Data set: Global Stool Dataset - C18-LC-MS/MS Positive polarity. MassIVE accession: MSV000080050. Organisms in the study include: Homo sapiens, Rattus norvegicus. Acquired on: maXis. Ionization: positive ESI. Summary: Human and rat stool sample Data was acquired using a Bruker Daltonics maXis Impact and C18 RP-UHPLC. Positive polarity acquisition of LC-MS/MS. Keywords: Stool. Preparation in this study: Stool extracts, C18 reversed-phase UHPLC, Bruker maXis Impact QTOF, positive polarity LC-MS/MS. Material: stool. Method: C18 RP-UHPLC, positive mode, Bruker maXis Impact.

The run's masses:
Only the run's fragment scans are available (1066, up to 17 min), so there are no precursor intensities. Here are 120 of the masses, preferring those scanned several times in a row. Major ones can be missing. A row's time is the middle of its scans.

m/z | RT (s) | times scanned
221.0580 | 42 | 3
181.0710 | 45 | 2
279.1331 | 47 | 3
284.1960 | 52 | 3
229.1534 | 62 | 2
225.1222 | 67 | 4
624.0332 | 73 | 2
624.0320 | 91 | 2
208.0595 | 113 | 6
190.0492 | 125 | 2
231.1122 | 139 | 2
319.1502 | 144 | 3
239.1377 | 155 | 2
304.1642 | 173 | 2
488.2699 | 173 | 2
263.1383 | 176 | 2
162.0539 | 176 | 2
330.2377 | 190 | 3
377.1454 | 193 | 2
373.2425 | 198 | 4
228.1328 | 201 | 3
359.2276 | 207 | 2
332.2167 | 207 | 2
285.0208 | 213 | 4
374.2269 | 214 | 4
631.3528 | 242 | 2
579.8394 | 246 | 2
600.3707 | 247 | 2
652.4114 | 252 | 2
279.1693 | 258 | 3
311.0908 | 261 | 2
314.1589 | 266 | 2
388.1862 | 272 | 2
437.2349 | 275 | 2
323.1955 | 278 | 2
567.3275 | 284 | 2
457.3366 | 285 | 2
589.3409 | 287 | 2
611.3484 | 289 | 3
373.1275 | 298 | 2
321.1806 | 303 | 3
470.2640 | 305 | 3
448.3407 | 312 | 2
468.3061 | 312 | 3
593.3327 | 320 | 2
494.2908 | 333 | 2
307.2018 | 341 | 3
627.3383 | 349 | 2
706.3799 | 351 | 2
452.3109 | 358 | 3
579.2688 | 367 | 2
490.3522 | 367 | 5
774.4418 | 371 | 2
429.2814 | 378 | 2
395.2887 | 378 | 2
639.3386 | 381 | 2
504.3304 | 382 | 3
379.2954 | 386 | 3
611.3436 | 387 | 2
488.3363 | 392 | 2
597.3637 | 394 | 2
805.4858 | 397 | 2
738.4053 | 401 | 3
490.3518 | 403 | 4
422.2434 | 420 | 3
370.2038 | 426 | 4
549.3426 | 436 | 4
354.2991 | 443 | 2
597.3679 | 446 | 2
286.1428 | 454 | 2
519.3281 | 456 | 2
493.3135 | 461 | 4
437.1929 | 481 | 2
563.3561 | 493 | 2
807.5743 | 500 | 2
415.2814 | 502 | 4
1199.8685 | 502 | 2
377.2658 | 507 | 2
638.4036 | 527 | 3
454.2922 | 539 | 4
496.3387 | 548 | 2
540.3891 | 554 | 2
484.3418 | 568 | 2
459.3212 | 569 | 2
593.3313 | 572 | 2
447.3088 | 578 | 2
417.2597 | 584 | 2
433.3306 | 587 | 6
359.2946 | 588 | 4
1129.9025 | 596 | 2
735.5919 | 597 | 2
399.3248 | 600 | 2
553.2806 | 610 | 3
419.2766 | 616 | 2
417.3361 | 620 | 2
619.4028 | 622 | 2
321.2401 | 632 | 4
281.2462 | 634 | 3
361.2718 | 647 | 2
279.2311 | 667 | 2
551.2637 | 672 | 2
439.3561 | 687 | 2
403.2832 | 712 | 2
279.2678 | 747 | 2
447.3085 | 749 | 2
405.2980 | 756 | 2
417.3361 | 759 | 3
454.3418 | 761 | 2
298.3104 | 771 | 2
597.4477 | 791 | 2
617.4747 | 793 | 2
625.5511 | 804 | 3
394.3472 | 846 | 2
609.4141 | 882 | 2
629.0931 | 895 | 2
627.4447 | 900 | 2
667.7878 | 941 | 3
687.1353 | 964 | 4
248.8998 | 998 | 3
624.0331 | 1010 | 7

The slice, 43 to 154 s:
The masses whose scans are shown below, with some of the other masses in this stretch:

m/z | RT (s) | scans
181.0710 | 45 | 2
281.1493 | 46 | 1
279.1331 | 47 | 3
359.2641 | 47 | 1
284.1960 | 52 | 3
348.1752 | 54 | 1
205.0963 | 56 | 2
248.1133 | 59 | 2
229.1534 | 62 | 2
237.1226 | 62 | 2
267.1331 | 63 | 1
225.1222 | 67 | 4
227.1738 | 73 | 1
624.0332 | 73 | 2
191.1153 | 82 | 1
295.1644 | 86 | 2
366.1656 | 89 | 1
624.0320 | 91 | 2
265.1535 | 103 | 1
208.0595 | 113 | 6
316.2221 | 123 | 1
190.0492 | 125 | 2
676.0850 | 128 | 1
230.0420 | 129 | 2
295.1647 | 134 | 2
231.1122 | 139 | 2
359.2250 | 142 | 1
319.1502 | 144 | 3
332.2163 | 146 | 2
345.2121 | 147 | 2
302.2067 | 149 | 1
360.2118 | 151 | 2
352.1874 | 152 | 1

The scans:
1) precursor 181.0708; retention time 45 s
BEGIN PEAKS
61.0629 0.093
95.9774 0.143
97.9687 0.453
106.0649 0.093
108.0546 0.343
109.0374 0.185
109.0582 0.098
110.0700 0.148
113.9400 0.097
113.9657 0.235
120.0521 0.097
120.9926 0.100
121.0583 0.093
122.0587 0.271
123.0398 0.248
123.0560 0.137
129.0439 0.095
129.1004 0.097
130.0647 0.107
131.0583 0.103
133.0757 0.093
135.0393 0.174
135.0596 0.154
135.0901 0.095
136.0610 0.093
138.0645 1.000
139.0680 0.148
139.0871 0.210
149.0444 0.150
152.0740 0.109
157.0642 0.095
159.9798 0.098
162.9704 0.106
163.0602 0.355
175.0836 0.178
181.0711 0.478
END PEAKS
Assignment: Precursor loses H2O to 163.0602, CH4O to 149.0444, HNCO to 138.0645. Fragments with one fitting formula: 136.0610 C5H6N5+, 129.0439 C8H5N2+.

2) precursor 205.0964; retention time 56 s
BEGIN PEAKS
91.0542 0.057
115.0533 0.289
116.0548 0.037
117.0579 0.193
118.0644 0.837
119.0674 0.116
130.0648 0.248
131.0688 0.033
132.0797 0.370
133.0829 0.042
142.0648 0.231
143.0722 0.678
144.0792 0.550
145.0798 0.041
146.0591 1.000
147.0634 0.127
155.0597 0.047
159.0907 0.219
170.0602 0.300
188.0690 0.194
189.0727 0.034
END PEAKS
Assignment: Level 2: Tryptophan | C11H12N2O2 | [M+H]+ | NC(Cc1c[nH]c2ccccc12)C(=O)O.
Peak formulas, by exact mass:
91.0542 = C7H7+
115.0533 = C9H7+ (loss of C2H6N2O2)
118.0644 = C8H8N+ (loss of C3H5NO2)
130.0648 = C9H8N+ indolylmethyl (quinolinium)
132.0797 = C9H10N+ (loss of C2H3NO2)
142.0648 = C10H8N+ (loss of CH5NO2)
143.0722 = C10H9N+•
144.0792 = C10H10N+ (loss of CH3NO2)
146.0591 = C9H8NO+ (loss of C2H5NO)
159.0907 = C10H11N2+ tryptophan immonium
170.0602 = C11H8NO+ (loss of H2O + NH3)
188.0690 = C11H10NO2+ (loss of NH3)

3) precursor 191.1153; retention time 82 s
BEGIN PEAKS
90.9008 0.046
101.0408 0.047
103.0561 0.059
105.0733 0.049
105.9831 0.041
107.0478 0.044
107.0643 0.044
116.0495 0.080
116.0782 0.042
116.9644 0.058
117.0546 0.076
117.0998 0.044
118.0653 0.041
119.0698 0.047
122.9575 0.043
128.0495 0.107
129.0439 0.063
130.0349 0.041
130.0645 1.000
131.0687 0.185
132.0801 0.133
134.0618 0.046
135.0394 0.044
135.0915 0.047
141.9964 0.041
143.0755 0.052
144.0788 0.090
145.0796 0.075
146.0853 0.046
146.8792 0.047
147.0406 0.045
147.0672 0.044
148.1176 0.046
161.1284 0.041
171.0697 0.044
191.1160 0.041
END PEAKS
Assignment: Fragments with one fitting formula: 132.0801 C9H10N+, 130.0645 C9H8N+. Commonly read as 130.0645 (indole methylene), though other structures fit.

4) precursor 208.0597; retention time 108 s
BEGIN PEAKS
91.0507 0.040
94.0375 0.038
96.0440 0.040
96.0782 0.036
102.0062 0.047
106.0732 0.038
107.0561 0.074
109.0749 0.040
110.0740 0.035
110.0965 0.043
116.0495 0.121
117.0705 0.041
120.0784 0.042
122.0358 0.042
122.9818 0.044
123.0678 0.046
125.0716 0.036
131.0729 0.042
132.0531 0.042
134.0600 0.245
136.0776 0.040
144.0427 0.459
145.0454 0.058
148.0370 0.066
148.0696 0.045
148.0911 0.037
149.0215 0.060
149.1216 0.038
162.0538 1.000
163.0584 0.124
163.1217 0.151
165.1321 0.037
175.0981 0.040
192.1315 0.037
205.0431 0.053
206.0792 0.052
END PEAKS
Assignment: Ion formula C10H10NO4+; adduct and structure open. Another ion of the same compound would help confirm this. Confidence 0.90.
Peak formulas, by exact mass:
116.0495 = C8H6N+ (loss of C2H4O4)
134.0600 = C8H8NO+ (loss of C2H2O3)
144.0427 = C9H6NO+ (loss of CH2O2 + H2O)
162.0538 = C9H8NO2+ (loss of CH2O2)

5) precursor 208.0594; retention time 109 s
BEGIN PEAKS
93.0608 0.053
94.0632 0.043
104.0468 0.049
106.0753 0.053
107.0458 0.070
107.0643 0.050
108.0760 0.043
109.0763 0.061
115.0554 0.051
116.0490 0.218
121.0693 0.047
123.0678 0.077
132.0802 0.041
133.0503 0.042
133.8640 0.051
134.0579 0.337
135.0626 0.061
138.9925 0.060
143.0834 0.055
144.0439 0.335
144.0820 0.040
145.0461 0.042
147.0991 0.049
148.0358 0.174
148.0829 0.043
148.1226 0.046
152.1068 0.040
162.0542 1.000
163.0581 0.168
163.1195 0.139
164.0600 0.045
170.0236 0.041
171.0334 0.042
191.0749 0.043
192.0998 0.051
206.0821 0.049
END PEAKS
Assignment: Ion formula C10H10NO4+; adduct and structure open. Another ion of the same compound would help confirm this. Confidence 0.93.
Peak formulas, by exact mass:
116.0490 = C8H6N+ (loss of C2H4O4)
144.0439 = C9H6NO+ (loss of CH2O2 + H2O)
162.0542 = C9H8NO2+ (loss of CH2O2)

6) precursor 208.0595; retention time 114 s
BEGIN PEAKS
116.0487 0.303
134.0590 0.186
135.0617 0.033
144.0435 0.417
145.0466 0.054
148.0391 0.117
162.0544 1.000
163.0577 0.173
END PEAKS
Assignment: Level 3: related to the [M+H]+ ion of 2-oxo-1,2,3,4-tetrahydroquinoline-4-carboxylic acid, O=C1CC(C(=O)O)c2ccccc2N1, with +O (+15.9949 Da). That gives C10H9NO4 ([M+H]+). Suggests an extra oxygen (hydroxylated or oxidized form). The formula is firmer than the structure.
Peak formulas, by exact mass:
134.0590 = C8H8NO+ (loss of C2H2O3)
144.0435 = C9H6NO+ (loss of CH2O2 + H2O)
148.0391 = C8H6NO2+ (loss of C2H4O2)
162.0544 = C9H8NO2+ (loss of CH2O2)

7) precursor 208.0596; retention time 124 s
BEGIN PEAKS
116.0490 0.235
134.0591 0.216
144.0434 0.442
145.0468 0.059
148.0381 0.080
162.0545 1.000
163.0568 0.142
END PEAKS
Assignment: Ion C10H10NO4+, likely [M+H]+ of C10H9NO4; structure open. Confidence 1.00. Class: Indoles and derivatives.
Peak formulas, by exact mass:
116.0490 = C8H6N+ (loss of C2H4O4)
134.0591 = C8H8NO+ (loss of C2H2O3)
144.0434 = C9H6NO+ (loss of CH2O2 + H2O)
148.0381 = C8H6NO2+ (loss of C2H4O2)
162.0545 = C9H8NO2+ (loss of CH2O2)
Candidates for C10H9NO4 [M+H]+, with the chance of each:
2-(7-hydroxy-2-oxo-1,3-dihydroindol-3-yl)acetic acid, O=C(O)CC1C(=O)Nc2c(O)cccc21 0.14
2-(6-hydroxy-2-oxo-1,3-dihydroindol-3-yl)acetic acid, O=C(O)CC1C(=O)Nc2cc(O)ccc21 0.05
2-(5-hydroxy-2-oxo-1,3-dihydroindol-3-yl)acetic acid, O=C(O)CC1C(=O)Nc2ccc(O)cc21 (in silico) 0.03
other 0.78

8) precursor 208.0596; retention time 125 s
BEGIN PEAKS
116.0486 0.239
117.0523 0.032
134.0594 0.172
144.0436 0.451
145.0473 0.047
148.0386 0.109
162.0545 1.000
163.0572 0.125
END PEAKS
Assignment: Ion C10H10NO4+, likely [M+H]+ of C10H9NO4; structure open. Confidence 1.00. Class: Indoles and derivatives.
Peak formulas, by exact mass:
116.0486 = C8H6N+ (loss of C2H4O4)
134.0594 = C8H8NO+ (loss of C2H2O3)
144.0436 = C9H6NO+ (loss of CH2O2 + H2O)
148.0386 = C8H6NO2+ (loss of C2H4O2)
162.0545 = C9H8NO2+ (loss of CH2O2)
Candidates for C10H9NO4 [M+H]+, with the chance of each:
2-(7-hydroxy-2-oxo-1,3-dihydroindol-3-yl)acetic acid, O=C(O)CC1C(=O)Nc2c(O)cccc21 0.14
2-(6-hydroxy-2-oxo-1,3-dihydroindol-3-yl)acetic acid, O=C(O)CC1C(=O)Nc2cc(O)ccc21 0.05
2-(5-hydroxy-2-oxo-1,3-dihydroindol-3-yl)acetic acid, O=C(O)CC1C(=O)Nc2ccc(O)cc21 (in silico) 0.03
other 0.78

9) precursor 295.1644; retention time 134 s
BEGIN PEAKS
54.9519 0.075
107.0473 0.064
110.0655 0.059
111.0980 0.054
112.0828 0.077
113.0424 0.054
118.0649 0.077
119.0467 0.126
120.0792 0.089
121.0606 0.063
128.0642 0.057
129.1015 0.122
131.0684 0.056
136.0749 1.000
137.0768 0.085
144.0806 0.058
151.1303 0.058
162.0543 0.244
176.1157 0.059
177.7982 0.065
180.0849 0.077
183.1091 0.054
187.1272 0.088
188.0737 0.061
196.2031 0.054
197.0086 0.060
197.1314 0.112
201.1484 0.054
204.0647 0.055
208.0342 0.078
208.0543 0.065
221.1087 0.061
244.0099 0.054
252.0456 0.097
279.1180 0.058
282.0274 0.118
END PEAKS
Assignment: Ion C15H23N2O4+, likely [M+H]+ of C15H22N2O4; structure open. Confidence 0.82.
Peak formulas, by exact mass:
118.0649 = C8H8N+
120.0792 = C8H10N+
121.0606 = C3H9N2O3+
129.1015 = C6H13N2O+
136.0749 = C8H10NO+
144.0806 = C10H10N+
162.0543 = C9H8NO2+
201.1484 = C11H21O3+ (loss of C4H2N2O)

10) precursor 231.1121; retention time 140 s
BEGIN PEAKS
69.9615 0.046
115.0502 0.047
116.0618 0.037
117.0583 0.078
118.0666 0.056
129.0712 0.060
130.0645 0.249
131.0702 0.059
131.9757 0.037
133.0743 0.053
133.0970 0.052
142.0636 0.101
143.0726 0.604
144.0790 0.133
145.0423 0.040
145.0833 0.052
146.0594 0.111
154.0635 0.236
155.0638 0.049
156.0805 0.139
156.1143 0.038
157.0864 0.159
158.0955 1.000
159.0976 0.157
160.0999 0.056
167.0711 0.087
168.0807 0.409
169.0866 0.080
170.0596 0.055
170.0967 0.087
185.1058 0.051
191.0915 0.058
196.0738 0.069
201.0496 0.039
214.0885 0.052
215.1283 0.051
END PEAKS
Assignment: Likely Tetrahydroharman-3-carboxylic acid, CC1NC(C(=O)O)Cc2c1[nH]c1ccccc21 (C13H14N2O2, [M+H]+). A better scan would help confirm this. Confidence 0.70.
Peak formulas, by exact mass:
115.0502 = C4H7N2O2+
130.0645 = C9H8N+ indolylmethyl (quinolinium)
142.0636 = C10H8N+ (loss of C3H7NO2)
143.0726 = C10H9N+•
146.0594 = C9H8NO+ (loss of C4H7NO)
154.0635 = C11H8N+ (loss of C2H7NO2)
156.0805 = C11H10N+ (loss of C2H5NO2)
158.0955 = C11H12N+ (loss of C2H3NO2)
168.0807 = C12H10N+ (loss of CH5NO2)
170.0596 = C11H8NO+ (loss of C2H7NO)
185.1058 = C12H13N2+ (loss of CH2O2)
196.0738 = C13H10NO+ (loss of H2O + NH3)
Candidates for C13H14N2O2 [M+H]+, with the chance of each:
Tetrahydroharman-3-carboxylic acid, CC1NC(C(=O)O)Cc2c1[nH]c1ccccc21 0.70
CC1c2c([nH]c3ccccc23)CNC1C(=O)O 0.03
other 0.27

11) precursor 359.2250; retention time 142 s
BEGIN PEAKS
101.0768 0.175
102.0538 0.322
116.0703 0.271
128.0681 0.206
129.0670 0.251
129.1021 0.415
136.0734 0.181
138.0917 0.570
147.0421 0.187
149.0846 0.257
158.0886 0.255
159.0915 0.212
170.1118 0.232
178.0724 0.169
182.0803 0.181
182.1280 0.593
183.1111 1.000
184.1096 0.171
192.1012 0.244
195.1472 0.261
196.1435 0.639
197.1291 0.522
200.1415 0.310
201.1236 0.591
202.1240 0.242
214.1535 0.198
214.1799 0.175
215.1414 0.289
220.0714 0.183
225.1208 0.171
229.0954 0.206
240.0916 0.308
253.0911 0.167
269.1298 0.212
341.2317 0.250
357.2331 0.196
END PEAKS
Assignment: Fragments with one fitting formula: 159.0915 C10H11N2+, 129.1021 C6H13N2O+, 116.0703 C5H10NO2+. Commonly read as 159.0915 (tryptophan immonium), though other structures fit.

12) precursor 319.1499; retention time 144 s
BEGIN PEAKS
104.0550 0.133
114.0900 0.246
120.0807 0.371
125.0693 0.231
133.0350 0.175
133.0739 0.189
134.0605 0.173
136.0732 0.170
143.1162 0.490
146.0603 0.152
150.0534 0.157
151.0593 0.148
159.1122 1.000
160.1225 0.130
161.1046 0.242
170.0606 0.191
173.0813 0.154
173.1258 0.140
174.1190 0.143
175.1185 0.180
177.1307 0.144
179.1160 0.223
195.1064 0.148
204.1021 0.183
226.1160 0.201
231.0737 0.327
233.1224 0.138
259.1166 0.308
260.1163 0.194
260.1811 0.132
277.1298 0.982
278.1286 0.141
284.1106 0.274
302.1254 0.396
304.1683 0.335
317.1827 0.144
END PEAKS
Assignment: Best ion formula, uncertain: C14H19N6O3+. A better scan would help confirm this.

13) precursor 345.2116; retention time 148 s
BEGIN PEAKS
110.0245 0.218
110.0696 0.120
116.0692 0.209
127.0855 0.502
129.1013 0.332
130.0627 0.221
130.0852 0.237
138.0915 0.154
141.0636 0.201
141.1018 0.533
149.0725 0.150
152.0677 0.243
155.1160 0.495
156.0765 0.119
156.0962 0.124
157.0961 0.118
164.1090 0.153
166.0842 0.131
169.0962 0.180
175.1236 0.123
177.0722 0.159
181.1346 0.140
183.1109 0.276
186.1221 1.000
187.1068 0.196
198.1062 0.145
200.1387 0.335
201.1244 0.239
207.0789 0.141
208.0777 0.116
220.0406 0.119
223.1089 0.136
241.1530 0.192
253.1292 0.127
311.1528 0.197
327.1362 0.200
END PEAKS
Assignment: Ion C15H29N4O5+, likely [M+H]+ of C15H28N4O5; structure open. A better scan would help confirm this. Confidence 0.80.
Peak formulas, by exact mass:
116.0692 = C5H10NO2+
127.0855 = C6H11N2O+
129.1013 = C6H13N2O+
130.0852 = C6H12NO2+
138.0915 = C8H12NO+
141.1018 = C7H13N2O+
156.0765 = C6H10N3O2+
157.0961 = C7H13N2O2+
166.0842 = C7H10N4O+•
169.0962 = C8H13N2O2+
186.1221 = C8H16N3O2+
187.1068 = C8H15N2O3+
200.1387 = C9H18N3O2+
201.1244 = C12H15N3+•
241.1530 = C12H21N2O3+
253.1292 = C13H19NO4+•
Candidates for C15H28N4O5 [M+H]+, with the chance of each:
Asn-Val-Leu, CC(C)CC(NC(=O)C(NC(=O)C(N)CC(N)=O)C(C)C)C(=O)O 0.14
Asn-Val-Ile, CCC(C)C(NC(=O)C(NC(=O)C(N)CC(N)=O)C(C)C)C(=O)O 0.04
other 0.82

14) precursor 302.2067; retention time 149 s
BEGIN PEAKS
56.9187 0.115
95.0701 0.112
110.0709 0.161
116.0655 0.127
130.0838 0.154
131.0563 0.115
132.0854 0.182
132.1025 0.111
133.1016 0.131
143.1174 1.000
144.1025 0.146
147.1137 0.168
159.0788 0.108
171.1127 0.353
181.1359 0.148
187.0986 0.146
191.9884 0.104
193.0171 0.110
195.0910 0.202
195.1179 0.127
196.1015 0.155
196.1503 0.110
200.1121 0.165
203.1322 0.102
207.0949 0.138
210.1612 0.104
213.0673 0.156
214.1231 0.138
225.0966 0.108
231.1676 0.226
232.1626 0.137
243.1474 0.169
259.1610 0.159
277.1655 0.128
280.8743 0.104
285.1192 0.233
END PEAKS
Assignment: Best ion formula, uncertain: C14H28N3O4+. A better scan would help confirm this. Much of the strong signal is not assigned to this ion.

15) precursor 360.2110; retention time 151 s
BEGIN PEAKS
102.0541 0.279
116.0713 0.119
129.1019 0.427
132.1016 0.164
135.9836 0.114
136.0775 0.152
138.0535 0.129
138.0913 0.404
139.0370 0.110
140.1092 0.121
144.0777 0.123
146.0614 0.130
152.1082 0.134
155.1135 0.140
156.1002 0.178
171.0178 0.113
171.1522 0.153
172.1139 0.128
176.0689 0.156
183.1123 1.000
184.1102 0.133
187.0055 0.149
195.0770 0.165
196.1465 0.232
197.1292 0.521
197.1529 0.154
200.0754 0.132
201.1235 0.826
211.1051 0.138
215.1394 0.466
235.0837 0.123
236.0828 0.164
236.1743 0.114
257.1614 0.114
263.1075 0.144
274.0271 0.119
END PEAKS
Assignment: Best ion formula, uncertain: C16H30N3O6+. A better scan would help confirm this.

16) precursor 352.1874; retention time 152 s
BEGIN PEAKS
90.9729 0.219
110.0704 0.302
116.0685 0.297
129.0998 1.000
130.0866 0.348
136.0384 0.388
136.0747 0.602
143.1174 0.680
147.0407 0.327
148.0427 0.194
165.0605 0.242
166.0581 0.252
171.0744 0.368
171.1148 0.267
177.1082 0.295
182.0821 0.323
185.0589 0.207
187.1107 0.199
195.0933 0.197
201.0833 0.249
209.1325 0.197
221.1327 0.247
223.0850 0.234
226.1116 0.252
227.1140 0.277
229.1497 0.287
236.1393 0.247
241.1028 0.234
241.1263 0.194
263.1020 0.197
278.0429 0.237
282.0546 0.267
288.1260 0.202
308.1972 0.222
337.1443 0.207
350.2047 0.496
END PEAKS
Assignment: Precursor loses CO2 to 308.1972. Fragments with one fitting formula: 143.1174 C7H15N2O+, 136.0747 C8H10NO+, 110.0704 C5H8N3+. Commonly read as 136.0747 (tyrosine immonium), 110.0704 (histidine immonium), though other structures fit.

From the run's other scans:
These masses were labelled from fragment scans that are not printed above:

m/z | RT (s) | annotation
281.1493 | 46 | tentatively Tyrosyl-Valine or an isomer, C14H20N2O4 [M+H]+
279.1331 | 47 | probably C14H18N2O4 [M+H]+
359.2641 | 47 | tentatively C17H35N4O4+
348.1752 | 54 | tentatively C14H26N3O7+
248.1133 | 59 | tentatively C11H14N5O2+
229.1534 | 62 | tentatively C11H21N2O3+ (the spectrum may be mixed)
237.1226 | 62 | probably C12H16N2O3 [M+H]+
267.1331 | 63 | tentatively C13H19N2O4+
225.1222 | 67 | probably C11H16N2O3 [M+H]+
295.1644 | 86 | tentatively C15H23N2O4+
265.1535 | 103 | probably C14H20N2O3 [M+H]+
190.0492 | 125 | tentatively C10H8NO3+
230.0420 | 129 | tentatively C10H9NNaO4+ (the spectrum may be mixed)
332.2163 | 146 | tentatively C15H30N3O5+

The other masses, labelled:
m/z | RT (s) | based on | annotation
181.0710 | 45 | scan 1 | unlabelled
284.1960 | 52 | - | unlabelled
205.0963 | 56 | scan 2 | putatively Tryptophan, C11H12N2O2 [M+H]+
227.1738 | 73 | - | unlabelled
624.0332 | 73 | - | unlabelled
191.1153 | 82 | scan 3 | unlabelled
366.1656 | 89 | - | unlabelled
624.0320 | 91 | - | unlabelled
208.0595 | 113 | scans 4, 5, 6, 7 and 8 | probably C10H9NO4 [M+H]+
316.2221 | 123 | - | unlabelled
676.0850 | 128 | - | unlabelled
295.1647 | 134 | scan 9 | probably C15H22N2O4 [M+H]+
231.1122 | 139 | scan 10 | likely Tetrahydroharman-3-carboxylic acid, C13H14N2O2 [M+H]+
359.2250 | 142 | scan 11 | unlabelled
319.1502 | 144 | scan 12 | tentatively C14H19N6O3+
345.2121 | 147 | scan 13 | probably C15H28N4O5 [M+H]+
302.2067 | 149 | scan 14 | tentatively C14H28N3O4+ (the spectrum may be mixed)
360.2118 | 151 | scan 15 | tentatively C16H30N3O6+
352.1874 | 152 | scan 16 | unlabelled